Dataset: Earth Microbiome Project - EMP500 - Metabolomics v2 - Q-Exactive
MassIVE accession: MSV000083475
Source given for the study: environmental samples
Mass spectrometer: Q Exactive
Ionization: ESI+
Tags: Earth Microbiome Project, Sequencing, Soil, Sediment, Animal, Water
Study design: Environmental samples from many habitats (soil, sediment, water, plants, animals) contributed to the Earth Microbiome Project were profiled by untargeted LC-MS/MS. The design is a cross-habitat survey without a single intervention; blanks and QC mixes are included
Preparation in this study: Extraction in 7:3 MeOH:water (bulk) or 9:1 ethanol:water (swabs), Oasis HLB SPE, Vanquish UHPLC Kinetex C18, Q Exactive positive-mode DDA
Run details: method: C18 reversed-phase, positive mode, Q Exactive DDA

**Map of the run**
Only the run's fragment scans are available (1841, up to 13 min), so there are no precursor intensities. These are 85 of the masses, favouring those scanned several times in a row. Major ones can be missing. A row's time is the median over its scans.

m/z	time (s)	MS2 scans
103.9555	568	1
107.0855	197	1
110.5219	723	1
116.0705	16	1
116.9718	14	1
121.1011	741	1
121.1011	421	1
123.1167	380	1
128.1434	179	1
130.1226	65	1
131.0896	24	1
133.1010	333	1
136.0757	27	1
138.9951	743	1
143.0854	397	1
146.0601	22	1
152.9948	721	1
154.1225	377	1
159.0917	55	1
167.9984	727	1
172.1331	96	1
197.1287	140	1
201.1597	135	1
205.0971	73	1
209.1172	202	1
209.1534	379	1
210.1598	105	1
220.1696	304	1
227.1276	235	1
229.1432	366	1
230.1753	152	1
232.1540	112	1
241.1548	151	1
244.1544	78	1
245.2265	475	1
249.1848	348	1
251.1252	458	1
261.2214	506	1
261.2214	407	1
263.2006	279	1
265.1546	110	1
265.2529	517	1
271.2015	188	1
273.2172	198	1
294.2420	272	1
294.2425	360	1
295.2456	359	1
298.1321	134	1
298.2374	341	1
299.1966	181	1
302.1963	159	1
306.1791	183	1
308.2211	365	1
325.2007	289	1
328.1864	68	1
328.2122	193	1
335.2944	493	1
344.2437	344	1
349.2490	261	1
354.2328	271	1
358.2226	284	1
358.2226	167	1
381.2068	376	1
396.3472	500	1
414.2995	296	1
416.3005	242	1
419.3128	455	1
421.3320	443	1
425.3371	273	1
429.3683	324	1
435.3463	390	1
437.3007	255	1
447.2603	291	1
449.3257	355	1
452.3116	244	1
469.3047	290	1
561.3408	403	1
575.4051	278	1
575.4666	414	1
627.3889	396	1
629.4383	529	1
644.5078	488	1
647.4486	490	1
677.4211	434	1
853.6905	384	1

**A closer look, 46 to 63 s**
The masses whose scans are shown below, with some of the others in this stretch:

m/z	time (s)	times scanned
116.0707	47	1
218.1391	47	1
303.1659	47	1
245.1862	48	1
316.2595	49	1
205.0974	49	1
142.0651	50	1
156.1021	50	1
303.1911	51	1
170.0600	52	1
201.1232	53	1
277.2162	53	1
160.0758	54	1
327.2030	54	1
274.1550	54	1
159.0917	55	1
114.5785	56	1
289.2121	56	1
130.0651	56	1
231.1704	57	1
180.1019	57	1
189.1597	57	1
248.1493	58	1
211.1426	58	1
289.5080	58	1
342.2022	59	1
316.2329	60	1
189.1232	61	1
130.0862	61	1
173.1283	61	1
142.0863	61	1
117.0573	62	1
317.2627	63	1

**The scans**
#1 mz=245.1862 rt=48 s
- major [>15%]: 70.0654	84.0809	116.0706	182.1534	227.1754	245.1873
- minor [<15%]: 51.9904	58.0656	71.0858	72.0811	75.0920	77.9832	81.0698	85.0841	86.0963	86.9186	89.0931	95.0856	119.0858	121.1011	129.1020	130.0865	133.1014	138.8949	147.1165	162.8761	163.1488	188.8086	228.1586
Composition C12H25N2O3+; not identified further. Likely class: Carboxylic acids and derivatives.
Assigned peaks: 58.0656 = C3H8N+; 70.0654 = C4H8N+; 71.0858 = C5H11+; 72.0811 = C4H10N+; 75.0920 = C3H11N2+; 81.0698 = C6H9+; 84.0809 = C5H10N+; 86.0963 = C5H12N+; 95.0856 = C7H11+; 116.0706 = C5H10NO2+; 119.0858 = C9H11+; 129.1020 = C6H13N2O+; 130.0865 = C6H12NO2+; 147.1165 = C11H15+; 182.1534 = C11H20NO+; 227.1754 = C12H23N2O2+; 228.1586 = C12H22NO3+; 245.1873 = C12H25N2O3+ (precursor)

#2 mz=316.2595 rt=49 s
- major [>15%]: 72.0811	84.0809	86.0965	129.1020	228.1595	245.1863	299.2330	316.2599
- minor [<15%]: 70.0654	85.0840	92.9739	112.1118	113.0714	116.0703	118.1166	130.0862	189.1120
Ion C16H34N3O3+, likely [M+H]+ of C16H33N3O3; structure open.
Assigned peaks: 70.0654 = C4H8N+; 72.0811 = C4H10N+; 84.0809 = C5H10N+; 86.0965 = C5H12N+; 112.1118 = C7H14N+; 116.0703 = C5H10NO2+; 129.1020 = C6H13N2O+; 130.0862 = C6H12NO2+; 228.1595 = C12H22NO3+; 245.1863 = C12H25N2O3+; 299.2330 = C16H31N2O3+; 316.2599 = C16H34N3O3+ (precursor)
Chance of each structure for C16H33N3O3 [M+H]+: NCCCCNCCCNC(=O)CCCCCCCC(=O)O (in silico) 0.14; NCCCNCCCCNC(=O)CCCCCCCC(=O)O (in silico) 0.06; other 0.80

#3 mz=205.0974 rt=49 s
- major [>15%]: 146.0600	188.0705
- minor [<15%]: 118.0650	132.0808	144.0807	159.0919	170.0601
Neutral formula C11H12N2O2 ([M+H]+); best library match Tryptophan, SMILES NC(Cc1c[nH]c2ccccc12)C(=O)O. Could also be O=C(O)CNCc1c[nH]c2ccccc12. Belongs to Indoles and derivatives.
Assigned peaks: 118.0650 = C8H8N+; 132.0808 = C9H10N+; 144.0807 = C10H10N+; 146.0600 = C9H8NO+; 159.0919 = C10H11N2+; 170.0601 = C11H8NO+; 188.0705 = C11H10NO2+

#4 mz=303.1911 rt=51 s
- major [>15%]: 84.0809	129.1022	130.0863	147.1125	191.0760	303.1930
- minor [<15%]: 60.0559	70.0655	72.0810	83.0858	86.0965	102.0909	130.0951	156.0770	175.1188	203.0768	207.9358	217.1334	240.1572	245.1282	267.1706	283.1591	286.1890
Ion formula probably C14H27N2O5+. Likely class: Carboxylic acids and derivatives.
Assigned peaks: 70.0655 = C4H8N+; 72.0810 = C4H10N+; 83.0858 = C6H11+; 84.0809 = C5H10N+; 86.0965 = C5H12N+; 129.1022 = C6H13N2O+; 130.0863 = C6H12NO2+; 147.1125 = C6H15N2O2+; 217.1334 = C13H17N2O+; 267.1706 = C14H23N2O3+; 303.1930 = C14H27N2O5+ (precursor)
Chance of each structure for C14H26N2O5 [M+H]+: 8-[[(1S)-5-amino-1-carboxypentyl]amino]-8-oxooctanoic acid, NCCCCC(NC(=O)CCCCCCC(=O)O)C(=O)O (in silico) 0.18; other 0.82

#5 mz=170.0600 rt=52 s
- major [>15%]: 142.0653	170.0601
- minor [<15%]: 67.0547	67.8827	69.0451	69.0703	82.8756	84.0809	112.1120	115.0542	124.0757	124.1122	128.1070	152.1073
Composition C11H8NO+; not identified further.
Assigned peaks: 115.0542 = C9H7+; 142.0653 = C10H8N+; 170.0601 = C11H8NO+ (precursor)

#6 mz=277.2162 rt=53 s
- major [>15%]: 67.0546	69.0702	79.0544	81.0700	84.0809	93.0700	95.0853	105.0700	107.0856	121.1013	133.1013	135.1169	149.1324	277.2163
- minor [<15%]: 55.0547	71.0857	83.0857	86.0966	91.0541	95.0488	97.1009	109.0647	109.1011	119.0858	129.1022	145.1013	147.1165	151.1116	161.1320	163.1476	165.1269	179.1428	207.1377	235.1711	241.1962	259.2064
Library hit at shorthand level: FA 18:4 | C18H28O2 | [M+H]+. The chain is known only by its carbons and double bonds. Belongs to fatty acid.
Assigned peaks: 55.0547 = C4H7+; 67.0546 = C5H7+; 69.0702 = C5H9+; 71.0857 = C5H11+; 79.0544 = C6H7+; 81.0700 = C6H9+; 83.0857 = C6H11+; 91.0541 = C7H7+; 93.0700 = C7H9+; 95.0488 = C6H7O+; 95.0853 = C7H11+; 97.1009 = C7H13+; 105.0700 = C8H9+; 107.0856 = C8H11+; 109.0647 = C7H9O+; 109.1011 = C8H13+; 119.0858 = C9H11+; 135.1169 = C10H15+; 145.1013 = C11H13+; 147.1165 = C11H15+; 149.1324 = C11H17+; 151.1116 = C10H15O+; 161.1320 = C12H17+; 163.1476 = C12H19+; 165.1269 = C11H17O+; 207.1377 = C13H19O2+; 259.2064 = C18H27O+; 277.2163 = C18H29O2+ (precursor)

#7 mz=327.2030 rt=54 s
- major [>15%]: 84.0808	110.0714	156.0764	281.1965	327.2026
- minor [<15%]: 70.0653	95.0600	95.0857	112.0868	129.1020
Ion formula probably C15H27N4O4+. Likely class: Carboxylic acids and derivatives.
Assigned peaks: 70.0653 = C4H8N+; 84.0808 = C5H10N+; 95.0600 = C5H7N2+; 95.0857 = C7H11+; 110.0714 = C5H8N3+; 112.0868 = C5H10N3+; 129.1020 = C6H13N2O+; 156.0764 = C6H10N3O2+; 281.1965 = C14H25N4O2+; 327.2026 = C15H27N4O4+ (precursor)
Chance of each structure for C15H23N3O4 [M+NH4]+: CC(=O)CCCCCCC(=O)NC(Cc1cnc[nH]1)C(=O)O (in silico) 0.10; other 0.90

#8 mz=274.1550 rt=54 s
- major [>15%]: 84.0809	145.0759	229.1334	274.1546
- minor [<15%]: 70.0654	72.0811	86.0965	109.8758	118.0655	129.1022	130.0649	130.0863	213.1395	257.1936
Ion formula probably C15H20N3O2+. This ion alone may not settle the call.
Assigned peaks: 70.0654 = C4H8N+; 72.0811 = C4H10N+; 84.0809 = C5H10N+; 86.0965 = C5H12N+; 118.0655 = C8H8N+; 129.1022 = C6H13N2O+; 130.0649 = C9H8N+; 130.0863 = C6H12NO2+; 145.0759 = C9H9N2+; 229.1334 = C14H17N2O+; 274.1546 = C15H20N3O2+ (precursor)

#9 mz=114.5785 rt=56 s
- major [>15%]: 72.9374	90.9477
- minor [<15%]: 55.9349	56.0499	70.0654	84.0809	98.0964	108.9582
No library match. No formula scored well.

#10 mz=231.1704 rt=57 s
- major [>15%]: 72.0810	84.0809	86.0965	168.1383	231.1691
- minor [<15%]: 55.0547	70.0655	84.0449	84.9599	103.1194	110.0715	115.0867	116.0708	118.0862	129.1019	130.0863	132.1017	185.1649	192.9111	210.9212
Composition C11H23N2O3+; not identified further. Likely class: Carboxylic acids and derivatives.
Assigned peaks: 55.0547 = C4H7+; 70.0655 = C4H8N+; 72.0810 = C4H10N+; 84.0449 = C4H6NO+; 84.0809 = C5H10N+; 86.0965 = C5H12N+; 115.0867 = C5H11N2O+; 116.0708 = C5H10NO2+; 118.0862 = C5H12NO2+; 129.1019 = C6H13N2O+; 130.0863 = C6H12NO2+; 132.1017 = C6H14NO2+; 168.1383 = C10H18NO+; 185.1649 = C10H21N2O+; 231.1691 = C11H23N2O3+ (precursor)

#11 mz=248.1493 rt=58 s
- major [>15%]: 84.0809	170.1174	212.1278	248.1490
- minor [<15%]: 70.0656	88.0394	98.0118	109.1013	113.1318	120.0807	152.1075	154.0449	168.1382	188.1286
Ion C11H22NO5+, likely [M+H]+ of C11H21NO5; structure open. Likely class: Carboxylic acids and derivatives.
Assigned peaks: 70.0656 = C4H8N+; 84.0809 = C5H10N+; 88.0394 = C3H6NO2+; 109.1013 = C8H13+; 113.1318 = C8H17+; 120.0807 = C8H10N+; 152.1075 = C9H14NO+; 168.1382 = C10H18NO+; 170.1174 = C9H16NO2+; 188.1286 = C9H18NO3+; 212.1278 = C11H18NO3+; 248.1490 = C11H22NO5+ (precursor)

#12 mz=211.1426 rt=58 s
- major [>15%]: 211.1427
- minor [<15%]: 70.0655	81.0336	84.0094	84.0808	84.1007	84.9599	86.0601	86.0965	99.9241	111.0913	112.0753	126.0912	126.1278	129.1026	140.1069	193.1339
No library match. No formula scored well. Small ions: 140.1069 C8H14NO+, 129.1026 C6H13N2O+, 126.1278 C8H16N+, 126.0912 C7H12NO+, 112.0753 C6H10NO+, 111.0913 C6H11N2+, 86.0965 C5H12N+, 86.0601 C4H8NO+, 84.0808 C5H10N+, 81.0336 C5H5O+, 70.0655 C4H8N+. Commonly read as 86.0965 (leucine or isoleucine immonium), 84.0808 (lysine or pipecolate immonium), 70.0655 (proline immonium), though other structures fit.

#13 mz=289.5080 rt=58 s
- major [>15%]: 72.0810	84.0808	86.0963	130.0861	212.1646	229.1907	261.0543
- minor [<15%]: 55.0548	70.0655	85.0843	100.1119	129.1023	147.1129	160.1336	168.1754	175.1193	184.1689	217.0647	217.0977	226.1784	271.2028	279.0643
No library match. No formula scored well. Small ions: 86.0963 C5H12N+, 84.0808 C5H10N+, 72.0810 C4H10N+, 70.0655 C4H8N+. Commonly read as 86.0963 (leucine or isoleucine immonium), 84.0808 (lysine or pipecolate immonium), though other structures fit.

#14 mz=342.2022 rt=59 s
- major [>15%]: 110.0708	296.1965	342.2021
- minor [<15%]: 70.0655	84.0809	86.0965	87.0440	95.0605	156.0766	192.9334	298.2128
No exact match. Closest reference: a known compound, CCCCCCCCC(=O)NC(Cc1c[nH]cn1)C(=O)O ([M+H]+ 296.1969), shifted by +46.0055 (+CH2O2). (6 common, 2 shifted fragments) Formula C16H27N3O5, [M+H]+. Treat the relationship as a lead only.
Assigned peaks: 70.0655 = C4H8N+; 84.0809 = C5H10N+; 86.0965 = C5H12N+; 95.0605 = C5H7N2+; 110.0708 = C5H8N3+; 156.0766 = C6H10N3O2+; 296.1965 = C15H26N3O3+; 298.2128 = C15H28N3O3+; 342.2021 = C16H28N3O5+ (precursor)

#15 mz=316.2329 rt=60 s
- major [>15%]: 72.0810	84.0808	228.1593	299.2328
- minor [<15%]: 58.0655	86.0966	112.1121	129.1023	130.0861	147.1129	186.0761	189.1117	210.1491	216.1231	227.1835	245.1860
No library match. No formula scored well. Small ions: 86.0966 C5H12N+, 84.0808 C5H10N+, 72.0810 C4H10N+. Commonly read as 84.0808 (lysine or pipecolate immonium), though other structures fit.

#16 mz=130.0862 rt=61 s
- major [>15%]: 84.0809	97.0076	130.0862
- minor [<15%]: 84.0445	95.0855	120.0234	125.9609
Ion C6H12NO2+, likely [M+H]+ of C6H11NO2; structure open. Likely class: Carboxylic acids and derivatives.
Assigned peaks: 84.0445 = C4H6NO+; 84.0809 = C5H10N+; 130.0862 = C6H12NO2+ (precursor)
Chance of each structure for C6H11NO2 [M+H]+: Pipecolic acid, O=C(O)C1CCCCN1 0.14; N-Methyl-L-proline, CN1CCCC1C(=O)O 0.04; other 0.82

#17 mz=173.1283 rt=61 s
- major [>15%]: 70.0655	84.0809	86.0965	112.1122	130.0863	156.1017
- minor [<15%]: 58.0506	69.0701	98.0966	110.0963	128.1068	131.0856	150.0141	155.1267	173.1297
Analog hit: N-Methyllysine | CNCCCCC(N)C(=O)O | [M+H]+ | delta +12.0000 | +C. 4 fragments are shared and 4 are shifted. That gives C8H16N2O2 ([M+H]+). The link is tentative.
Assigned peaks: 70.0655 = C4H8N+; 84.0809 = C5H10N+; 98.0966 = C6H12N+; 110.0963 = C7H12N+; 112.1122 = C7H14N+; 128.1068 = C7H14NO+; 130.0863 = C6H12NO2+; 156.1017 = C8H14NO2+; 173.1297 = C8H17N2O2+ (precursor)

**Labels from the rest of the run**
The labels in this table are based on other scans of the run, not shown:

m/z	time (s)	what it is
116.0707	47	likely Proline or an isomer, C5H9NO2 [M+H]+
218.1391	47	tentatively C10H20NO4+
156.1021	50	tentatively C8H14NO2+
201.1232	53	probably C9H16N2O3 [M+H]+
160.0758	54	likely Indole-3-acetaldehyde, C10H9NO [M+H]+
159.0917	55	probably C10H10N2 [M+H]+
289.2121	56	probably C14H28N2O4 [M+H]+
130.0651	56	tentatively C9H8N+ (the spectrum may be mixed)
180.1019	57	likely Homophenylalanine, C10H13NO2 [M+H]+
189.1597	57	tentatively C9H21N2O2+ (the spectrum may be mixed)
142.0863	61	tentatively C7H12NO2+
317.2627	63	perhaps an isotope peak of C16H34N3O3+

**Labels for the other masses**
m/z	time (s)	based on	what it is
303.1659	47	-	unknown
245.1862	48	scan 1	C12H25N2O3+
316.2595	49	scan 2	probably C16H33N3O3 [M+H]+
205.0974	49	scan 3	putatively Tryptophan or an isomer, C11H12N2O2 [M+H]+
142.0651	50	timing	probably [M+H-H2O]+ of the molecule that gives 160.0758 (likely Indole-3-acetaldehyde)
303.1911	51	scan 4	tentatively C14H27N2O5+
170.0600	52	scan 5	C11H8NO+
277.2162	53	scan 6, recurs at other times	putatively FA 18:4, C18H28O2 [M+H]+ (perhaps background, or a peak's tail)
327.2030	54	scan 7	tentatively C15H27N4O4+
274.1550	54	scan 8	tentatively C15H20N3O2+
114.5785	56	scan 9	unknown
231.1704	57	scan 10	C11H23N2O3+
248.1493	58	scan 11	probably C11H21NO5 [M+H]+
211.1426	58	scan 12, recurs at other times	unknown (perhaps background, or a peak's tail)
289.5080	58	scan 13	unknown
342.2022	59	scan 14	probably C16H27N3O5 [M+H]+
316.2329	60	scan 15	unknown
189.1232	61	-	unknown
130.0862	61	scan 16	probably C6H11NO2 [M+H]+
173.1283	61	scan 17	probably C8H16N2O2 [M+H]+
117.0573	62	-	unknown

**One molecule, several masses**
- At 54 s, 2 masses probably come from one molecule, likely Indole-3-acetaldehyde (C10H9NO): 160.0758 [M+H]+ and 142.0651 [M+H-H2O]+.